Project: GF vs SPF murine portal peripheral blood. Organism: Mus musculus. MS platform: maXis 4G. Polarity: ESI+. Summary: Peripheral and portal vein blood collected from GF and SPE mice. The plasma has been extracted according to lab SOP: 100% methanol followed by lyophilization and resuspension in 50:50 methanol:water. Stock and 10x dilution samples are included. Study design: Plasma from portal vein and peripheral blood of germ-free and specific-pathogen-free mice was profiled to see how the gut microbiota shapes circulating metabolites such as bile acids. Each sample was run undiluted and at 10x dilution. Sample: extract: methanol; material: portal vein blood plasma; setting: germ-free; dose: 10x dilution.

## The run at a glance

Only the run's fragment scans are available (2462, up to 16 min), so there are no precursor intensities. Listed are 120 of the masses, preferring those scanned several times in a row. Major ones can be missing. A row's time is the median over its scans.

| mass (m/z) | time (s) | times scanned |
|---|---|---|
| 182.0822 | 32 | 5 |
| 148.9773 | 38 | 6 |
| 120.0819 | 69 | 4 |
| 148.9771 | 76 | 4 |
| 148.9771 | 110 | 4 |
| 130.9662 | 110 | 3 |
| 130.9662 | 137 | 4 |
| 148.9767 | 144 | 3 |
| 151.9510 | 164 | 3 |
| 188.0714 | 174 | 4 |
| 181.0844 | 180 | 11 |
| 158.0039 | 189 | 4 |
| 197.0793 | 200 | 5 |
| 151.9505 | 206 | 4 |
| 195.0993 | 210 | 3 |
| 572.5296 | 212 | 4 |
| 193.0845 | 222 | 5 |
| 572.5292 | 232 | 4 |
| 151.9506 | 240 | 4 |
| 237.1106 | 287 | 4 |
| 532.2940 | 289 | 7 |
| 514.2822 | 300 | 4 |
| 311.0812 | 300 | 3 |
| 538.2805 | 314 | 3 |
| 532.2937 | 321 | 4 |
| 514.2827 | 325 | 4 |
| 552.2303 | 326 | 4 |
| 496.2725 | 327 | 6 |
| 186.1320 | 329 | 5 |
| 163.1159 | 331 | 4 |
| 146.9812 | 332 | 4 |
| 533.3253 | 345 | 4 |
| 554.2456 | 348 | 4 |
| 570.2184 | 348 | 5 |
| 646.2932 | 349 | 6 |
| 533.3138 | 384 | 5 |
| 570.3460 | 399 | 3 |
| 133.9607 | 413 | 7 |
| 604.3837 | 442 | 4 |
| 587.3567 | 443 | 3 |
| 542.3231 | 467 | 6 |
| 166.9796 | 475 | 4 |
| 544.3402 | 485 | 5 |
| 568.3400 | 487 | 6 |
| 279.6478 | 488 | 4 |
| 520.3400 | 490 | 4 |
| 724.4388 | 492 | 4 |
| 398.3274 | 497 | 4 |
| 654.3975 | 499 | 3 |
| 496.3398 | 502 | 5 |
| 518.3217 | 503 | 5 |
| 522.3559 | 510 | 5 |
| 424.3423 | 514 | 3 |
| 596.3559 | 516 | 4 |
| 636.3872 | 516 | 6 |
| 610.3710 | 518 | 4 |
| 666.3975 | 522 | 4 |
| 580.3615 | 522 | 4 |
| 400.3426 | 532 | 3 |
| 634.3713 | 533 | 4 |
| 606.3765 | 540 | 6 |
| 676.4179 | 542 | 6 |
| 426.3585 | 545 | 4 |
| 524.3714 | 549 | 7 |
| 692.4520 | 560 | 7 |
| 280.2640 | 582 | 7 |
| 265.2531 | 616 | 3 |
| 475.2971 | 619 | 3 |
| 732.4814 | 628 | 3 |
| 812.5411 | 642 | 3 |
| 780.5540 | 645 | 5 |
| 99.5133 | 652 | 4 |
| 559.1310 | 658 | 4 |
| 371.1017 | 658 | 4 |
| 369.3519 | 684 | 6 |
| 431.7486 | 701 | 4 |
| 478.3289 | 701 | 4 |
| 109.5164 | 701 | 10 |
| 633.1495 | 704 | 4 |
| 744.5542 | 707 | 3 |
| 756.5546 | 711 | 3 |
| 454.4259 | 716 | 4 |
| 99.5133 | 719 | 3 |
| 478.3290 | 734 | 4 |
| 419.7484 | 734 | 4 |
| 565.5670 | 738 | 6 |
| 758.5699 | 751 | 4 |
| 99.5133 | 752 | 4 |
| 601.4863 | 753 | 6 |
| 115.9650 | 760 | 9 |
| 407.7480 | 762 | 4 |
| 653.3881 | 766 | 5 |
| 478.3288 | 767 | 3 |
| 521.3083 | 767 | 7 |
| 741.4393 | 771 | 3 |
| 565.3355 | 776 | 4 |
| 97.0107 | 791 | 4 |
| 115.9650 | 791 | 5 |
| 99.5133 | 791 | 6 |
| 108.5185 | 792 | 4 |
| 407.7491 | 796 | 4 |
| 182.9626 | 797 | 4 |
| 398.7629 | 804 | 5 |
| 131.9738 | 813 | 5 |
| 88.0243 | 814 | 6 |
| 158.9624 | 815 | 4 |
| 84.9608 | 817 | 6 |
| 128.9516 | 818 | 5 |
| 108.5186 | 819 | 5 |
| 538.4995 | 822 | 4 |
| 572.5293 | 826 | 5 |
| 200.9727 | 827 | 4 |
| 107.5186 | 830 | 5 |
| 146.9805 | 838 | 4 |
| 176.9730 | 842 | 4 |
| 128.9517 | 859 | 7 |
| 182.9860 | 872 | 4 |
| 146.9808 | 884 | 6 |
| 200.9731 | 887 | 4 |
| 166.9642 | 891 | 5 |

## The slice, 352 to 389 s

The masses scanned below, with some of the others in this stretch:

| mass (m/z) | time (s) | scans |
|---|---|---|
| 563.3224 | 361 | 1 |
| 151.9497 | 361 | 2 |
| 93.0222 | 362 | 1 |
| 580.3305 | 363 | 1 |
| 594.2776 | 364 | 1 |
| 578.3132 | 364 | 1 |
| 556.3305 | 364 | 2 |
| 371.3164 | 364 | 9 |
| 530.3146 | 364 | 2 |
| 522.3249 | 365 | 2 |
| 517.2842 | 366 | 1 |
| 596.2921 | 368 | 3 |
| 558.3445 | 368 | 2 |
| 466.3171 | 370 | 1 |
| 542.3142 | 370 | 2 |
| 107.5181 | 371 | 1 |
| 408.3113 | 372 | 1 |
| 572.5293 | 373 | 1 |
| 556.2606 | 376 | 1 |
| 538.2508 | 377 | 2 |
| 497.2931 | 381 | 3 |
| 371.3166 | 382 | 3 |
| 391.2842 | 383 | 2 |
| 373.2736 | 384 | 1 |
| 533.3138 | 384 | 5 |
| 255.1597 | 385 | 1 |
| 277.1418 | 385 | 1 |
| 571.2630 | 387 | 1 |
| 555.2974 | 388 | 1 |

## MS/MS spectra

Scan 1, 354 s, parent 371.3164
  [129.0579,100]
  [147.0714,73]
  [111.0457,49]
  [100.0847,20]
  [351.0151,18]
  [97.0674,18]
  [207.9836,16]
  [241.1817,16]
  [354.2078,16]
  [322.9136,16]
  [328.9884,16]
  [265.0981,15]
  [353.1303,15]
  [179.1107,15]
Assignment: Ion formula probably C22H43O4+. Much of the strong signal is not assigned to this ion.

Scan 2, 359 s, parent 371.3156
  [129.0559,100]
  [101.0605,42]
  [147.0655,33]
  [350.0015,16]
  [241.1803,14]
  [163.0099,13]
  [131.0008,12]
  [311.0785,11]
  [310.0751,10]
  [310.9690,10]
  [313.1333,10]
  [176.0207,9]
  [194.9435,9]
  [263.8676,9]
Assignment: Ion formula C22H43O4+; adduct and structure open.
Peak assignments: 101.0605 C5H9O2+; 129.0559 C6H9O3+; 147.0655 C6H11O4+; 241.1803 C14H25O3+

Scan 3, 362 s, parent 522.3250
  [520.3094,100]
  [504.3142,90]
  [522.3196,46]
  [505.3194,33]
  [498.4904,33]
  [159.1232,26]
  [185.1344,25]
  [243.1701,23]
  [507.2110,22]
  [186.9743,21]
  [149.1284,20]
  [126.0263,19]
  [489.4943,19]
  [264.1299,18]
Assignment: Ion formula probably C29H48NO5S+. A better scan would help confirm this. Much of the strong signal is not assigned to this ion.

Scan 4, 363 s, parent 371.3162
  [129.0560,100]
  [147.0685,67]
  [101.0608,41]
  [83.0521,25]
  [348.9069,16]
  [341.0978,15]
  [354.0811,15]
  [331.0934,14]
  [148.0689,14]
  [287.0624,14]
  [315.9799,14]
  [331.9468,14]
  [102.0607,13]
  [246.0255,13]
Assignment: Ion formula probably C22H43O4+. Much of the strong signal is not assigned to this ion.

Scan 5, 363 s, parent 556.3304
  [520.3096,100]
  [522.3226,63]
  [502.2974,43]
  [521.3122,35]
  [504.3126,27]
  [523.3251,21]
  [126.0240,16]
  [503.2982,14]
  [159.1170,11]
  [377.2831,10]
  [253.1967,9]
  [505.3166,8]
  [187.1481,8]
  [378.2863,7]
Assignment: Ion formula C29H50NO7S+; adduct and structure open.
Peak assignments: 159.1170 C12H15+; 187.1481 C14H19+; 253.1967 C19H25+; 502.2974 C26H46O7S+•; 520.3096 C29H46NO5S+ loss of 2 H2O

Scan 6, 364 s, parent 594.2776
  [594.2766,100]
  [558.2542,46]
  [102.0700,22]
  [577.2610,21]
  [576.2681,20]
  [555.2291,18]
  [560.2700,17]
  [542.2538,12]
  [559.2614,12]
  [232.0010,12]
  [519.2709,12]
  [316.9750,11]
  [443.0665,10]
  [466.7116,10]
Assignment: Neutral losses: H2O to 576.2681.

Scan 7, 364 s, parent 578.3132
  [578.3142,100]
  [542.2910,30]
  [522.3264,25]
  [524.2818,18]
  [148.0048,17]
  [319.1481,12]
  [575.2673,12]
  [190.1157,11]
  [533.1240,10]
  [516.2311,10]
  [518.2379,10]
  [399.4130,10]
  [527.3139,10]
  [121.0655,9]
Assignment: Ion formula probably C29H49NNaO7S+. A better scan would help confirm this.

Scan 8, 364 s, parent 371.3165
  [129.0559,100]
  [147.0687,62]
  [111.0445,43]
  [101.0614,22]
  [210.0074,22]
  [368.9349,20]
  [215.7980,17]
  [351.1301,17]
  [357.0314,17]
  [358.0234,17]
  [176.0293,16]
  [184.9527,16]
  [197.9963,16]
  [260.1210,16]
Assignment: Ion formula C22H43O4+; adduct and structure open. Much of the strong signal is not assigned to this ion.

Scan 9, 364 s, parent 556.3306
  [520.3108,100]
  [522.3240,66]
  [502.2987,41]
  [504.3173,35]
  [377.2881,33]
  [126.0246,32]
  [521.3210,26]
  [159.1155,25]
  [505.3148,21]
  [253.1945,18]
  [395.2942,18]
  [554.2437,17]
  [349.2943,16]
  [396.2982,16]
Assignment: Ion formula C29H50NO7S+; adduct and structure open.
Peak assignments: 377.2881 C24H41OS+; 395.2942 C27H39O2+; 396.2982 C19H42NO7+; 502.2987 C29H44NO4S+ loss of 3 H2O; 520.3108 C29H46NO5S+ loss of 2 H2O; 521.3210 C29H47NO5S+•

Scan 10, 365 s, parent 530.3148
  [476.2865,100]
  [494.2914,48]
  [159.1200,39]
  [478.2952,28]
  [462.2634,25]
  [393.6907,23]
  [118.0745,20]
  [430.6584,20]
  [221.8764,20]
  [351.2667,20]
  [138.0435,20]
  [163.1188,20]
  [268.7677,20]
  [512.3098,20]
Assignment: Ion formula probably C27H48NO7S+.

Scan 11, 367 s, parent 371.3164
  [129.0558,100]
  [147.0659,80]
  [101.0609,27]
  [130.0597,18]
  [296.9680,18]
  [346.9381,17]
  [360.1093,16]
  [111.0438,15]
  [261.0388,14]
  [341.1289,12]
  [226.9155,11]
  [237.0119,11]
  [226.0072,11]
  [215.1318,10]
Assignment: Ion formula C22H43O4+; adduct and structure open.
Peak assignments: 101.0609 C5H9O2+; 111.0438 C6H7O2+; 129.0558 C6H9O3+; 147.0659 C6H11O4+

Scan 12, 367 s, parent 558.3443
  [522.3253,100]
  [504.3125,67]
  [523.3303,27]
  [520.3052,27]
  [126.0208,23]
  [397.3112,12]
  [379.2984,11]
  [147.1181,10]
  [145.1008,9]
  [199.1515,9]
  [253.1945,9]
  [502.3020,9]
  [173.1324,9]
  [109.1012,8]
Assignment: C29H52NO7S+; most likely C29H51NO7S as [M+H]+. No structure assigned. Class: Steroids and steroid derivatives.
Peak assignments: 109.1012 C8H13+; 147.1181 C11H15+; 173.1324 C13H17+; 199.1515 C12H23S+; 397.3112 C27H41O2+; 522.3253 C29H48NO5S+ loss of 2 H2O

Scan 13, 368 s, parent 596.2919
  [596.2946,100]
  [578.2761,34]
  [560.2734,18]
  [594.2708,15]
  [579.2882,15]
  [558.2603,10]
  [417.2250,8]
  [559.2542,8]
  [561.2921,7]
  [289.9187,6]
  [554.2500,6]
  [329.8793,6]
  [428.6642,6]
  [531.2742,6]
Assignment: Neutral losses: 2 H2O to 560.2734, C3H6 to 554.2500.

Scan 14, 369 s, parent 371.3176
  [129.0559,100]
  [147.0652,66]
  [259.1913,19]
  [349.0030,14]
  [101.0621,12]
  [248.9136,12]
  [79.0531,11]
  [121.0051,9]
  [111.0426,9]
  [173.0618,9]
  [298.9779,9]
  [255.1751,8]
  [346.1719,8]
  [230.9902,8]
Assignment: Ion formula probably C22H43O4+.
Peak assignments: 129.0559 C6H9O3+; 147.0652 C6H11O4+; 259.1913 C14H27O4+

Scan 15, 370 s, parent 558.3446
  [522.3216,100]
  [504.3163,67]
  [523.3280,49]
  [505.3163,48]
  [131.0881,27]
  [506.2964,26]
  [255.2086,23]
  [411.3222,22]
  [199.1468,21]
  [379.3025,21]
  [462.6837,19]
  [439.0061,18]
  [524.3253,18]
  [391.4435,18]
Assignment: Ion formula C29H52NO7S+; adduct and structure open. A better scan would help confirm this.

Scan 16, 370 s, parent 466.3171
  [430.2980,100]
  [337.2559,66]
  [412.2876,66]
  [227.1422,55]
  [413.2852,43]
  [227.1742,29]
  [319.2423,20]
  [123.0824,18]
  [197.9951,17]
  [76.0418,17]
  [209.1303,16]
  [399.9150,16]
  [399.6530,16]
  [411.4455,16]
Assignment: Ion formula C26H44NO6+; adduct and structure open.

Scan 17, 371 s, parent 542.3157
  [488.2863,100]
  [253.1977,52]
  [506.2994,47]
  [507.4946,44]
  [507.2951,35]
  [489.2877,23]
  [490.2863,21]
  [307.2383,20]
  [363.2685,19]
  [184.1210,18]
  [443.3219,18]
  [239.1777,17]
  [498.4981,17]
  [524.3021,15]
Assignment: Ion formula C28H48NO7S+; adduct and structure open.
Peak assignments: 253.1977 C19H25+; 363.2685 C26H35O+; 443.3219 C25H47O4S+ loss of C3HNO3; 488.2863 C28H42NO4S+ loss of 3 H2O; 490.2863 C24H44NO7S+ loss of C4H4

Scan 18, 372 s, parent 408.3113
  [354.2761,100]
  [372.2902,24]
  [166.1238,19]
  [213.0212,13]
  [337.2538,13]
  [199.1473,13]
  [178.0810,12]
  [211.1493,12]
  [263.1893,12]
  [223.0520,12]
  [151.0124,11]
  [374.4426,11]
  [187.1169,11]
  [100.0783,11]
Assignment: C24H42NO4+; most likely C24H41NO4 as [M+H]+. No structure assigned. Class: Steroids and steroid derivatives.
Peak assignments: 166.1238 C10H16NO+; 211.1493 C16H19+; 263.1893 C16H25NO2+•; 337.2538 C24H33O+; 372.2902 C24H38NO2+ loss of 2 H2O
Candidates for C24H41NO4 [M+H]+, with the chance of each: CC(CCC(N)=O)C1CCC2C3C(O)CC4CC(O)CCC4(C)C3CC(O)C12C: 38%; CC(CCC(=O)O)C1CCC2C3C(O)CC4CC(N)CCC4(C)C3CC(O)C12C: 4%; other: 58%

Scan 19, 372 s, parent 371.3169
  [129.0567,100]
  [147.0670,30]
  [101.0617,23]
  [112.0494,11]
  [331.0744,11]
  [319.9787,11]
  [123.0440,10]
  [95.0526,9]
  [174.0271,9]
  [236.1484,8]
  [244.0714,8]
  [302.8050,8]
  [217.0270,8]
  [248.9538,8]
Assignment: Ion formula C22H43O4+; adduct and structure open. A better scan would help confirm this. Much of the strong signal is not assigned to this ion.

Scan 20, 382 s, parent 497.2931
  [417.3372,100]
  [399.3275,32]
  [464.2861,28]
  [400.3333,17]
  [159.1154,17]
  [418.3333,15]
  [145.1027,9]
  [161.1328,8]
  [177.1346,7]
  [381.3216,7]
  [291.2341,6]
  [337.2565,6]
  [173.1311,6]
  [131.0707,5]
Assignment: Ion formula C27H45O6S+; adduct and structure open. Class: Steroids and steroid derivatives.
Peak assignments: 131.0707 C6H11O3+; 145.1027 C11H13+; 161.1328 C12H17+; 291.2341 C19H31O2+; 337.2565 C21H37OS+; 381.3216 C24H45OS+; 399.3275 C27H43O2+ loss of H2O4S; 400.3333 C27H44O2+•; 417.3372 C27H45O3+ loss of SO3

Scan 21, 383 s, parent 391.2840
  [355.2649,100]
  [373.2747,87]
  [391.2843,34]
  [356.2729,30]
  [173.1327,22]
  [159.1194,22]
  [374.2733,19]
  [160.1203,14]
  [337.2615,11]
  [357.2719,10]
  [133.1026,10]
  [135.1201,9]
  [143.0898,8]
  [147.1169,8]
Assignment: Ion formula C24H39O4+; adduct and structure open. Class: Steroids and steroid derivatives.
Peak assignments: 133.1026 C10H13+; 147.1169 C11H15+; 173.1327 C13H17+; 355.2649 C24H35O2+ loss of 2 H2O; 356.2729 C24H36O2+•; 373.2747 C24H37O3+ loss of H2O; 391.2843 C24H39O4+ precursor

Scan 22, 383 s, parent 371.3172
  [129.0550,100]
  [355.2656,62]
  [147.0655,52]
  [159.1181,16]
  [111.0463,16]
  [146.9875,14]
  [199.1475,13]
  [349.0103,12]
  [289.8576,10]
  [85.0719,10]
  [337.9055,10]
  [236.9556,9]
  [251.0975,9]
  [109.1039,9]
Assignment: Ion formula probably C22H43O4+. A better scan would help confirm this.
Peak assignments: 129.0550 C6H9O3+; 147.0655 C6H11O4+; 159.1181 C12H15+

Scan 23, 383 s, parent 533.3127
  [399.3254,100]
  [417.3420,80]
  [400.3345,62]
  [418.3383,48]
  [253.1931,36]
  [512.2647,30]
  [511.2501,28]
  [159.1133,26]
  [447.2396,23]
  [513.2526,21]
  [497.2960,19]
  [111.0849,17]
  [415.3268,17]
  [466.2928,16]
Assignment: Ion formula probably C27H49O8S+.

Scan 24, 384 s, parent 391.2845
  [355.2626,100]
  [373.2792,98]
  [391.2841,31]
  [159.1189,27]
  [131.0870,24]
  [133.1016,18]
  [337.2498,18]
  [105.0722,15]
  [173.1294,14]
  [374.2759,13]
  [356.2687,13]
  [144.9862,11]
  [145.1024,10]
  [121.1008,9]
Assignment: Ion formula C24H39O4+; adduct and structure open.

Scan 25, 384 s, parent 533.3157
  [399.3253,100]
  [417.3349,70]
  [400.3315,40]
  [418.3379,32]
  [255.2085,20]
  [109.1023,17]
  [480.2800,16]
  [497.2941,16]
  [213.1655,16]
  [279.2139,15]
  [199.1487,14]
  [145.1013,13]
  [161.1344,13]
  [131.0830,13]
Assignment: C27H49O8S+; most likely C27H48O8S as [M+H]+. No structure assigned.

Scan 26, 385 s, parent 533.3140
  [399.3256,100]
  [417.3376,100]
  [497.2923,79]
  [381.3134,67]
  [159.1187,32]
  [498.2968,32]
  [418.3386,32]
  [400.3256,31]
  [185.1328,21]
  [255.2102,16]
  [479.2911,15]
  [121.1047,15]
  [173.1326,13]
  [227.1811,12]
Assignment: Ion formula C27H49O8S+; adduct and structure open.

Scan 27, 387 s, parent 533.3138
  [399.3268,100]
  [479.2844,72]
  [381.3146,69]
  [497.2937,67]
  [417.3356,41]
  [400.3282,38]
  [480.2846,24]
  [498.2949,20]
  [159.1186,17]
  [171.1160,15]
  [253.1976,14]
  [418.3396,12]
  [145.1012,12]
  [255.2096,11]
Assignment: Ion formula C27H49O8S+; adduct and structure open.

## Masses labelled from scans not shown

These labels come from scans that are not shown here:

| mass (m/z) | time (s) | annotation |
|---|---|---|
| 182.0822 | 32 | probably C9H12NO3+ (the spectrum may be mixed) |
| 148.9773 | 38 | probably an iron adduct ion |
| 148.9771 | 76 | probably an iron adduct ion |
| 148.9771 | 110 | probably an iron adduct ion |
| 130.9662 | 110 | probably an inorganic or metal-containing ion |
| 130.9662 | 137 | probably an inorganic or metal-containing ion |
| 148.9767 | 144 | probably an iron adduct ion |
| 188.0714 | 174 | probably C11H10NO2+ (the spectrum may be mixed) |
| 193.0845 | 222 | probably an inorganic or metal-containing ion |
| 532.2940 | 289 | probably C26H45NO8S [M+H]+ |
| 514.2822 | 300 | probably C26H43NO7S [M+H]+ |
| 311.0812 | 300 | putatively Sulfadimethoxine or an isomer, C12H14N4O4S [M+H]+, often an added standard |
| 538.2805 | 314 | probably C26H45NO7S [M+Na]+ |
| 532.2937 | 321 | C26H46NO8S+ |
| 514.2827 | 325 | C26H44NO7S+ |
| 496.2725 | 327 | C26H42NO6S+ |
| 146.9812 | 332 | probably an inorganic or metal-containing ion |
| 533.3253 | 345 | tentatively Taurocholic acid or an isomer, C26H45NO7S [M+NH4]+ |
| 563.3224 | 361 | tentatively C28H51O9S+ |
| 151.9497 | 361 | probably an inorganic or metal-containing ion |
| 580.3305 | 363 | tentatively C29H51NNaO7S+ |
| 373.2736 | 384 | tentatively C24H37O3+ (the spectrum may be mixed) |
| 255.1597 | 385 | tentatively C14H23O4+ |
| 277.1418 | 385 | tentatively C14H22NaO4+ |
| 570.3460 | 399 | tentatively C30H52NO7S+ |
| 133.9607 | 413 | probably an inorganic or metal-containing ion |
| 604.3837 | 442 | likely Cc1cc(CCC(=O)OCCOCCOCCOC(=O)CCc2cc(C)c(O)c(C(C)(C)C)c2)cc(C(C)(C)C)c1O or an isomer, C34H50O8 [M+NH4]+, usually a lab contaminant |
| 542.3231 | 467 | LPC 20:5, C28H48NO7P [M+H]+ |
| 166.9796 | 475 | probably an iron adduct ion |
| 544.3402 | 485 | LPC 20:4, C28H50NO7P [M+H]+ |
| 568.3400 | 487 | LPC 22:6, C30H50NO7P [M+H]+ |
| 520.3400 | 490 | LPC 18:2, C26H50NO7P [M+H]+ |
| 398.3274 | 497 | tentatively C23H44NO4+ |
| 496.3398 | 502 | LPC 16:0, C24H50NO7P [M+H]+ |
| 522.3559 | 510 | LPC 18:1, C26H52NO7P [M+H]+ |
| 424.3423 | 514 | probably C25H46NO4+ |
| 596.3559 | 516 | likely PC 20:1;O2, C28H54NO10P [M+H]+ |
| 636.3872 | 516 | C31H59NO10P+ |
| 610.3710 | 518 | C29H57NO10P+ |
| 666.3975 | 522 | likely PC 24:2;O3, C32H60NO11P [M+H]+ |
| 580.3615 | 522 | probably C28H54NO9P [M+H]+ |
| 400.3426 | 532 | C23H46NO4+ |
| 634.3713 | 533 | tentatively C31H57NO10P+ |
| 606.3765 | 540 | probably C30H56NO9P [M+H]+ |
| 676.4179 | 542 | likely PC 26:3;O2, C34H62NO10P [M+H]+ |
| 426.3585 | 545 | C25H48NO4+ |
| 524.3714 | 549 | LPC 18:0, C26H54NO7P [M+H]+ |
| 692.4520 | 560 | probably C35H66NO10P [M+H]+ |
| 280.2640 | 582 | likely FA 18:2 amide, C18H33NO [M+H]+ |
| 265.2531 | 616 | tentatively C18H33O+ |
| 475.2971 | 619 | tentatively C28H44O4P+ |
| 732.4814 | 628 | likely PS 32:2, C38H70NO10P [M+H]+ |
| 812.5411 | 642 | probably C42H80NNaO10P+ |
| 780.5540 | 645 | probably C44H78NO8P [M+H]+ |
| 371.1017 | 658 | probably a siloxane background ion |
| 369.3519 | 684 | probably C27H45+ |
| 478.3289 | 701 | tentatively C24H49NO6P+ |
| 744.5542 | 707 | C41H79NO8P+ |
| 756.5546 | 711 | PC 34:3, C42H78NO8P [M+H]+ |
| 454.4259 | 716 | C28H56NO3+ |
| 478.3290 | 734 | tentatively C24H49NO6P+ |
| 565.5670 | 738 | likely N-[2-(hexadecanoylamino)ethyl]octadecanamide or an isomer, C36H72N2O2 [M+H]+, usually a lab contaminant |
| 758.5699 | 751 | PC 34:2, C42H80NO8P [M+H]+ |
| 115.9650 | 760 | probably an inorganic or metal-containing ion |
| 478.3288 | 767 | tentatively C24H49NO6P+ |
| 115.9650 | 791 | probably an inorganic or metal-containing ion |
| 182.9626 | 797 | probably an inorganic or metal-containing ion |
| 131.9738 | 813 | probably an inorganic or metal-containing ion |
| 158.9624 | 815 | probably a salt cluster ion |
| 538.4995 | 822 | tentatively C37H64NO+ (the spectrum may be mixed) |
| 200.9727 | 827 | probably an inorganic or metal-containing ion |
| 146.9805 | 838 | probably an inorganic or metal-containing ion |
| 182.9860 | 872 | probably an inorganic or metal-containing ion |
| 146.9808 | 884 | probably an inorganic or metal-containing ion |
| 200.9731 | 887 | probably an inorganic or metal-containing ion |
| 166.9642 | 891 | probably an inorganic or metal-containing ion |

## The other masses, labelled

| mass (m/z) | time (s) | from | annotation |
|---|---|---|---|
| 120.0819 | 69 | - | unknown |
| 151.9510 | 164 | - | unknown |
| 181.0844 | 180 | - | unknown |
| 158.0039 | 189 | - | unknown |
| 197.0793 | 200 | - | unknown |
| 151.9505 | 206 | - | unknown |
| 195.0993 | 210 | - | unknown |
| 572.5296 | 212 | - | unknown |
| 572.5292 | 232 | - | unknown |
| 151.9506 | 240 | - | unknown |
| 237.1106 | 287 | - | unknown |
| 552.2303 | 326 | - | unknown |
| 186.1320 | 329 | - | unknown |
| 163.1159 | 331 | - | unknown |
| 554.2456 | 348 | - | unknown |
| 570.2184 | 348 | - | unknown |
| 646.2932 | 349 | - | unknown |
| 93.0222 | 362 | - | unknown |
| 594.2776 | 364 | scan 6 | unknown |
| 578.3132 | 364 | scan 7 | tentatively C29H49NNaO7S+ |
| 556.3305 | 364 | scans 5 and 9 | C29H50NO7S+ |
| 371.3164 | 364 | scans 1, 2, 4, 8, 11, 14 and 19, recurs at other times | tentatively C22H43O4+ (the spectrum may be mixed) (perhaps background, or a peak's tail) |
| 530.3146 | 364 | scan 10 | tentatively C27H48NO7S+ |
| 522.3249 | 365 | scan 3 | tentatively C29H48NO5S+ (the spectrum may be mixed) |
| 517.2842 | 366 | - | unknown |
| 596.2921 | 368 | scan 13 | unknown |
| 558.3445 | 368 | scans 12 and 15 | probably C29H51NO7S [M+H]+ |
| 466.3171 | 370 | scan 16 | probably C26H44NO6+ |
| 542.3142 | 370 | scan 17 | C28H48NO7S+ |
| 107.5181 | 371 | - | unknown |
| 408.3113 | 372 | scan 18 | probably C24H41NO4 [M+H]+ |
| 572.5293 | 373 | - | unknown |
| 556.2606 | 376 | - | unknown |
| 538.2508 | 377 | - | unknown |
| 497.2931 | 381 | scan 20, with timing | probably [M+H-2H2O]+ of the molecule that gives 533.3138 (C27H48O8S) |
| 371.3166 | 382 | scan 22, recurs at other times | tentatively C22H43O4+ (perhaps background, or a peak's tail) |
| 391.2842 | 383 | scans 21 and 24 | C24H39O4+ |
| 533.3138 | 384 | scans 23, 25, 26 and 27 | probably C27H48O8S [M+H]+ |
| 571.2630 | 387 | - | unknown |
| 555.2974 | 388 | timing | probably [M+Na]+ of the molecule that gives 533.3138 (C27H48O8S) |
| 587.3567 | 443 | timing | probably [M+H]+ of the molecule that gives 604.3837 (C34H50O8), usually a lab contaminant |
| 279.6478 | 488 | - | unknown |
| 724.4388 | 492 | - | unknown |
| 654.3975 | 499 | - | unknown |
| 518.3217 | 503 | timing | probably [M+Na]+ of the molecule that gives 496.3398 (LPC 16:0) |
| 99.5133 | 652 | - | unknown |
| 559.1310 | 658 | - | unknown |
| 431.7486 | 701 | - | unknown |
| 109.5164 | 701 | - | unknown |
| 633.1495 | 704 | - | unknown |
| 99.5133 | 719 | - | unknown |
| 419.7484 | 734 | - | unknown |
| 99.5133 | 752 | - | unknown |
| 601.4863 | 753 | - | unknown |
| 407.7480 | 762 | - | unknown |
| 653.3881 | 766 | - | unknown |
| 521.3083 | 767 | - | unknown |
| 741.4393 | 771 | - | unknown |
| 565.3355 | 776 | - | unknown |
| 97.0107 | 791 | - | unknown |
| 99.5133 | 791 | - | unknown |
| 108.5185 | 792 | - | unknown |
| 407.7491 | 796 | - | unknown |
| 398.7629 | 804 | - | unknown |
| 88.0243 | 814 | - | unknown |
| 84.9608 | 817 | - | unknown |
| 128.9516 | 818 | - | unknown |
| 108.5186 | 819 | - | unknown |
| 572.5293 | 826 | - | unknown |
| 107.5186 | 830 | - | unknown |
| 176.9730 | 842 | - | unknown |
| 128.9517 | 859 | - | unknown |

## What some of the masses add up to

- At 384 s, 3 masses probably come from one molecule, C27H48O8S: 533.3138 [M+H]+, 555.2974 [M+Na]+ and 497.2931 [M+H-2H2O]+.
- At 442 s, 2 masses probably come from one molecule, likely Cc1cc(CCC(=O)OCCOCCOCCOC(=O)CCc2cc(C)c(O)c(C(C)(C)C)c2)cc(C(C)(C)C)c1O or an isomer (C34H50O8), usually a lab contaminant: 604.3837 [M+NH4]+ and 587.3567 [M+H]+.
- At 502 s, 2 masses probably come from one molecule, LPC 16:0 (C24H50NO7P): 496.3398 [M+H]+ and 518.3217 [M+Na]+.